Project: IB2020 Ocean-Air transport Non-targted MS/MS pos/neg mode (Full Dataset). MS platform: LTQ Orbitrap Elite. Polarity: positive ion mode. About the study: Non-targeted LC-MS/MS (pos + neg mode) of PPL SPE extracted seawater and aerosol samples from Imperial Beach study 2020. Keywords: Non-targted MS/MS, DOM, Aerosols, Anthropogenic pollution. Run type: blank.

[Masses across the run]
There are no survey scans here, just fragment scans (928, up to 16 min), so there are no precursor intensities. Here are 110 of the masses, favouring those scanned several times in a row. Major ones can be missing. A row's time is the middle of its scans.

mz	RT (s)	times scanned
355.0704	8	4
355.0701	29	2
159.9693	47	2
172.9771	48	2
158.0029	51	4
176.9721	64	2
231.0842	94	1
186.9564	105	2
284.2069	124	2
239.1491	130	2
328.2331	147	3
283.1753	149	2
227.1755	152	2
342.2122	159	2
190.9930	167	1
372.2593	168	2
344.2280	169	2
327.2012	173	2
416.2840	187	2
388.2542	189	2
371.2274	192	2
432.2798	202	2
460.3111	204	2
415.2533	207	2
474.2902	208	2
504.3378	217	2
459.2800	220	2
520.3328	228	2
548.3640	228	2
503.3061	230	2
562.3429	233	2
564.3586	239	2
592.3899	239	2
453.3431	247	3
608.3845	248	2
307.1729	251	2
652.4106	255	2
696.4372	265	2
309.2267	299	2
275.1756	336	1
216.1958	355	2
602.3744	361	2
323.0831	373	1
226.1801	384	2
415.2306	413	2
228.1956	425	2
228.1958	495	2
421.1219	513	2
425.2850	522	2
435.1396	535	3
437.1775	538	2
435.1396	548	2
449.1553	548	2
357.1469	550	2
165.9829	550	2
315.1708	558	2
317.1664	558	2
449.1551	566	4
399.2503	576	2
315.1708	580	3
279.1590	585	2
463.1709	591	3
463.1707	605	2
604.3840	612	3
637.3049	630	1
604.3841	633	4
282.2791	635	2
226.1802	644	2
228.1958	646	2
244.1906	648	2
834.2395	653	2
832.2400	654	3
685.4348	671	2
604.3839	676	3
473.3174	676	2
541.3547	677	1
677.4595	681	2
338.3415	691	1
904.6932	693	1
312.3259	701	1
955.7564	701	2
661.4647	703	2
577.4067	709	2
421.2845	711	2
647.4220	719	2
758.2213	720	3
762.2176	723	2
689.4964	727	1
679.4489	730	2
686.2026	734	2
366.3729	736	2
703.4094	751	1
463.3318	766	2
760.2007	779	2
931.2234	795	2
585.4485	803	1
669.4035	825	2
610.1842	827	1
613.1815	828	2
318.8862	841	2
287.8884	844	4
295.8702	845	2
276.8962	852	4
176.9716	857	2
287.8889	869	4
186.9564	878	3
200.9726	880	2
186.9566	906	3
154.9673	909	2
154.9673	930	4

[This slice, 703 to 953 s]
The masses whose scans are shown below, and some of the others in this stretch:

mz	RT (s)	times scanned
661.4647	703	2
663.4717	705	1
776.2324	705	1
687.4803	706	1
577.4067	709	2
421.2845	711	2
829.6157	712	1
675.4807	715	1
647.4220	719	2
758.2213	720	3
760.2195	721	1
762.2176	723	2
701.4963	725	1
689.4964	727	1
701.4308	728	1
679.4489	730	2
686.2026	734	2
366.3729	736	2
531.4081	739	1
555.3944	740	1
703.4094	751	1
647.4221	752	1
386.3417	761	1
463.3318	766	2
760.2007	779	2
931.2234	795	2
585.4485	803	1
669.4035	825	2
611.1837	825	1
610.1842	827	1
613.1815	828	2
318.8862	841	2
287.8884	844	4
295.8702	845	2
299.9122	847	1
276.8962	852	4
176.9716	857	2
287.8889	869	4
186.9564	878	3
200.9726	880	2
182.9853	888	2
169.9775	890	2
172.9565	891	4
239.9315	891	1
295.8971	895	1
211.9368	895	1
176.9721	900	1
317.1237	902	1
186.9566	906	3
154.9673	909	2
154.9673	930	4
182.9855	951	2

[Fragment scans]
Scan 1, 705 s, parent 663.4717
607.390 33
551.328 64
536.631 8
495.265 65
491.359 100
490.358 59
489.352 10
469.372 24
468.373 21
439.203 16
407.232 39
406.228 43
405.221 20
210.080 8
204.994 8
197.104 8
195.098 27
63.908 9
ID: The ion is C37H66NaO8+. What was isolated is the M+2 isotope of that ion.

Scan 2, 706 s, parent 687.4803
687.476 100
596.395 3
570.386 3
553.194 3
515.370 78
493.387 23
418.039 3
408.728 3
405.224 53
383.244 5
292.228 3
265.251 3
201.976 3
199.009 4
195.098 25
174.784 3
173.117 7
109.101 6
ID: Ion formula probably C39H68NaO8+.
Peak formulas, by exact mass:
- 109.101 = C8H13+
- 173.117 = C9H17O3+
- 195.098 = C9H16NaO3+
- 265.251 = C18H33O+
- 405.224 = C21H34NaO6+
- 515.370 = C30H52NaO5+
- 687.476 = C39H68NaO8+ precursor

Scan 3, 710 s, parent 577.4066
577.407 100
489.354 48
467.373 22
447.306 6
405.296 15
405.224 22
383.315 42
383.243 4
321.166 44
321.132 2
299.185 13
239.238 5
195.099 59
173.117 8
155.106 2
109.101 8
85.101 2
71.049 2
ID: Likely formula C32H58O7 ([M+Na]+, ion C32H58NaO7+). Confidence 0.98. Likely class: Glycerolipids.
Peak formulas, by exact mass:
- 109.101 = C8H13+
- 155.106 = C9H15O2+
- 173.117 = C9H17O3+
- 195.099 = C9H16NaO3+
- 299.185 = C16H27O5+
- 321.166 = C16H26NaO5+
- 383.243 = C21H35O6+
- 383.315 = C23H43O4+
- 405.224 = C21H34NaO6+
- 405.296 = C23H42NaO4+
- 447.306 = C25H44NaO5+
- 467.373 = C28H51O5+
- 489.354 = C28H50NaO5+ (C4H8O2 lost)
- 577.407 = C32H58NaO7+ precursor

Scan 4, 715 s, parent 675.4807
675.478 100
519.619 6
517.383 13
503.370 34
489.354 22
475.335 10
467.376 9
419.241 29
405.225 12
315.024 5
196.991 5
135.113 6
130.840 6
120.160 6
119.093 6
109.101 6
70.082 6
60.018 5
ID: Ion formula probably C38H68NaO8+. Confidence 0.69.
Chance of each structure for C38H68O8 [M+Na]+:
- CCCCCCCCCCCCCCCC(=O)OCC(OC(=O)CCCCCCCCCCCCCCC)C1OC(=O)C(O)=C1O, p=0.13
- CCCCCCCCCCCCCCCC(=O)OCC(O)C1OC(=O)C(OC(=O)CCCCCCCCCCCCCCC)=C1O, p=0.09
- CCCCCCCCCCCCCCCC(=O)OC1=C(O)C(=O)OC1C(CO)OC(=O)CCCCCCCCCCCCCCC, p=0.04
- none of these, p=0.74
Peak formulas, by exact mass:
- 109.101 = C8H13+
- 405.225 = C21H34NaO6+
- 419.241 = C22H36NaO6+
- 489.354 = C28H50NaO5+
- 503.370 = C29H52NaO5+
- 675.478 = C38H68NaO8+ precursor

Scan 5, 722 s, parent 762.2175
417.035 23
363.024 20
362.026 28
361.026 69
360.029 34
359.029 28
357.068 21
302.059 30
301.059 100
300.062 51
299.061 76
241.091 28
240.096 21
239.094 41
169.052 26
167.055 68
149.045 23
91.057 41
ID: No confident formula. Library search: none.

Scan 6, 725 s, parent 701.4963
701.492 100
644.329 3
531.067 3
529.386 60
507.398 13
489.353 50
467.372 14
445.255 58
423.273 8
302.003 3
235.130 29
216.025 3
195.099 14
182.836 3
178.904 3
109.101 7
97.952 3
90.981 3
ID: Likely formula C40H70O8 ([M+Na]+, ion C40H70NaO8+). Confidence 0.96. Likely class: Glycerolipids.
Peak formulas, by exact mass:
- 109.101 = C8H13+
- 195.099 = C9H16NaO3+
- 235.130 = C12H20NaO3+
- 423.273 = C24H39O6+
- 445.255 = C24H38NaO6+
- 467.372 = C28H51O5+
- 489.353 = C28H50NaO5+
- 701.492 = C40H70NaO8+ precursor

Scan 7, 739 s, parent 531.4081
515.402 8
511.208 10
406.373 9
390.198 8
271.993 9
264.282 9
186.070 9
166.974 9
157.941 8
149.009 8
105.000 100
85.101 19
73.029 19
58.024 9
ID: Ion formula probably C30H59O5S+. Confidence 0.55.
Chance of each structure for C30H58O5S [M+H]+:
- Didodecyl 3,3'-sulphinylbispropionate, CCCCCCCCCCCCOC(=O)CC[S+]([O-])CCC(=O)OCCCCCCCCCCCC, p=0.39
- none of these, p=0.61
Peak formulas, by exact mass:
- 73.029 = C3H5O2+
- 85.101 = C6H13+
- 105.000 = C3H5O2S+

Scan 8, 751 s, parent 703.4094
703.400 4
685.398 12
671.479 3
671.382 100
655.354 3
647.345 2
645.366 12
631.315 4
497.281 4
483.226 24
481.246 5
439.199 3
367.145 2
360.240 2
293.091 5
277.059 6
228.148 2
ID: Mass differences fit H2O to 685.398, CH4O to 671.382. No confident formula. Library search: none.

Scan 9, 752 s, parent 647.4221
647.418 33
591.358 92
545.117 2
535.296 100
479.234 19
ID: Mass differences fit C4H8 to 591.358. Candidate ion formulas, none certain: C30H63O14+, score 0.50. Top candidate: [M+H]+ of C30H62O14. If C30H63O14+: fragments: 591.358 C26H55O14+, 535.296 C22H47O14+, 479.234 C18H39O14+. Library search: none.

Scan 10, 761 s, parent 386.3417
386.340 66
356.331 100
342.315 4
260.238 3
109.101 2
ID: The ion is C26H44NO+. Confidence 0.94.
Peak formulas, by exact mass:
- 342.315 = C24H40N+ (C2H4O lost)
- 356.331 = C25H42N+ (CH2O lost)
- 386.340 = C26H44NO+ precursor

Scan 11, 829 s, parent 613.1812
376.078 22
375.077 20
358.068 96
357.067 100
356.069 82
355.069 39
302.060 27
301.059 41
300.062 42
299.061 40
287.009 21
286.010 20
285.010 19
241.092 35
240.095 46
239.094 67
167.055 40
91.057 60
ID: No confident formula. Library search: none.

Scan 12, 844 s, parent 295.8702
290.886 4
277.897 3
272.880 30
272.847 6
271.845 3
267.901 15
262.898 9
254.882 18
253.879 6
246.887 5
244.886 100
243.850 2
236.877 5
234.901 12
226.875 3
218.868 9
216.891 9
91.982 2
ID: Likely inorganic or metal-containing ion. Confidence 0.80.

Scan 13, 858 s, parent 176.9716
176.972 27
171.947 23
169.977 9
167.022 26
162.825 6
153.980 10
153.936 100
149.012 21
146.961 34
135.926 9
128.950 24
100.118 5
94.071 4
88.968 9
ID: Likely inorganic or metal-containing ion. Confidence 0.80.

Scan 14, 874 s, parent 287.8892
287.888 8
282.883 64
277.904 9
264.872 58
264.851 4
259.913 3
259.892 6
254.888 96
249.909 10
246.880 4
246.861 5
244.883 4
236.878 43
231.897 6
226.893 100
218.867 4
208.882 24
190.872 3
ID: Likely inorganic or metal-containing ion. Confidence 0.80.

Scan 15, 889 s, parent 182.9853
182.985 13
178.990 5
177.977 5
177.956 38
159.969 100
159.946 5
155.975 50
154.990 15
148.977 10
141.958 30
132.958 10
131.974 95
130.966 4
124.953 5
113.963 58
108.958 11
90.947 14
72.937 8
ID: Likely inorganic or metal-containing ion. Confidence 0.80.

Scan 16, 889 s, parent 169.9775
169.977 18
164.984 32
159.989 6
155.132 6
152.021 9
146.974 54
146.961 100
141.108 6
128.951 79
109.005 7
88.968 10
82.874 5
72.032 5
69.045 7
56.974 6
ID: Likely inorganic or metal-containing ion. Confidence 0.80.

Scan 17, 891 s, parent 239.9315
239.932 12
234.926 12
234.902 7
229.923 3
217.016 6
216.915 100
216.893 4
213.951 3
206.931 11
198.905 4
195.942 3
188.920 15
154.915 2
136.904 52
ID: Likely inorganic or metal-containing ion. Confidence 0.80.

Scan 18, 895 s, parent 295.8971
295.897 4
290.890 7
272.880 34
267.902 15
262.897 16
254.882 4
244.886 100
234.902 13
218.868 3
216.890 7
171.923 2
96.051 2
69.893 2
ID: Likely inorganic or metal-containing ion. Confidence 0.80.

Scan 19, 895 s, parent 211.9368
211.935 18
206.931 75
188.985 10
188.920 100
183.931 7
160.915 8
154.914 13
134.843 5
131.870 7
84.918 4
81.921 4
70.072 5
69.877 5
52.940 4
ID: Likely inorganic or metal-containing ion. Confidence 0.80.

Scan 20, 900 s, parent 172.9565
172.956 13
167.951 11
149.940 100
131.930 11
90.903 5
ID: Likely inorganic or metal-containing ion. Confidence 0.80.

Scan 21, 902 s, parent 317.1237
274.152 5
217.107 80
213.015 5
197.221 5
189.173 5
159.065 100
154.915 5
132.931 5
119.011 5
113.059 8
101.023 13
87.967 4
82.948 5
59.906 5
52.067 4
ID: Ion formula probably C14H21O8+. Confidence 0.71.
Peak formulas, by exact mass:
- 101.023 = C4H5O3+
- 113.059 = C6H9O2+
- 159.065 = C7H11O4+
- 217.107 = C10H17O5+

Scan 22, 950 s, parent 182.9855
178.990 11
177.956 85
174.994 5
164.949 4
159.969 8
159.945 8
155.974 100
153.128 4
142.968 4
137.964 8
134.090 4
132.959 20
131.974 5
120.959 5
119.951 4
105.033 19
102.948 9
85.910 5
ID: Likely inorganic or metal-containing ion. Confidence 0.80.

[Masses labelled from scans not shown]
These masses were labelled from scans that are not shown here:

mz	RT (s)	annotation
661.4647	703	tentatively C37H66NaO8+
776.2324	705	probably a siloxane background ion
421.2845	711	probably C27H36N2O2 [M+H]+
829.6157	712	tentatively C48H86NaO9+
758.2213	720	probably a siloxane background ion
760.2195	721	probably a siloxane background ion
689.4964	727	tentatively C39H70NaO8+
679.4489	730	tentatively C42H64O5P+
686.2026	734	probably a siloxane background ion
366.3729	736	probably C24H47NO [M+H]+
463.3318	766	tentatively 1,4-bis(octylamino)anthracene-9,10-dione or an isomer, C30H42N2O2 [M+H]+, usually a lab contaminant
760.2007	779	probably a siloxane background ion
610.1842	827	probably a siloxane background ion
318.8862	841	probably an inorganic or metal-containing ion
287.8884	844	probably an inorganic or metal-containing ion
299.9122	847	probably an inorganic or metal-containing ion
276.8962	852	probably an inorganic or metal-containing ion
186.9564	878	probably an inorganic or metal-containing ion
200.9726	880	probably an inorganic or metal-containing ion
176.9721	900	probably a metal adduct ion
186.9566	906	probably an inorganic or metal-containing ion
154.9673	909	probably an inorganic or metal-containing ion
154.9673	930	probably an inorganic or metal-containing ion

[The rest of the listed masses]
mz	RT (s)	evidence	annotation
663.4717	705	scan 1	perhaps an isotope peak of C37H66NaO8+
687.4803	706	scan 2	tentatively C39H68NaO8+
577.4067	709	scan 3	probably C32H58O7 [M+Na]+
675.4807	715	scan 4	tentatively C38H68NaO8+
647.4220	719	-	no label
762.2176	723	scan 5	no label
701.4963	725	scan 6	probably C40H70O8 [M+Na]+
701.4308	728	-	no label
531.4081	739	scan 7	tentatively C30H59O5S+
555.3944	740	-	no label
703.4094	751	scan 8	no label
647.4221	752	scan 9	no label
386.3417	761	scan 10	C26H44NO+
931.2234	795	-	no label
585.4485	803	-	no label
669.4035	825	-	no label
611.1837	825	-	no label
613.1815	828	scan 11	no label
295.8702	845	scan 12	probably an inorganic or metal-containing ion
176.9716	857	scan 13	probably an inorganic or metal-containing ion
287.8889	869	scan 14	probably an inorganic or metal-containing ion
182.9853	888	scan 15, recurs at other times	probably an inorganic or metal-containing ion (perhaps background, or a peak's tail)
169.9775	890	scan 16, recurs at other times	probably an inorganic or metal-containing ion (perhaps background, or a peak's tail)
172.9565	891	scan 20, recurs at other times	probably an inorganic or metal-containing ion (perhaps background, or a peak's tail)
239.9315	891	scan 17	probably an inorganic or metal-containing ion
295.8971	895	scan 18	probably an inorganic or metal-containing ion
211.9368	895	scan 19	probably an inorganic or metal-containing ion
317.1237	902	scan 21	tentatively C14H21O8+
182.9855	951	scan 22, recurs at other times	probably an inorganic or metal-containing ion (perhaps background, or a peak's tail)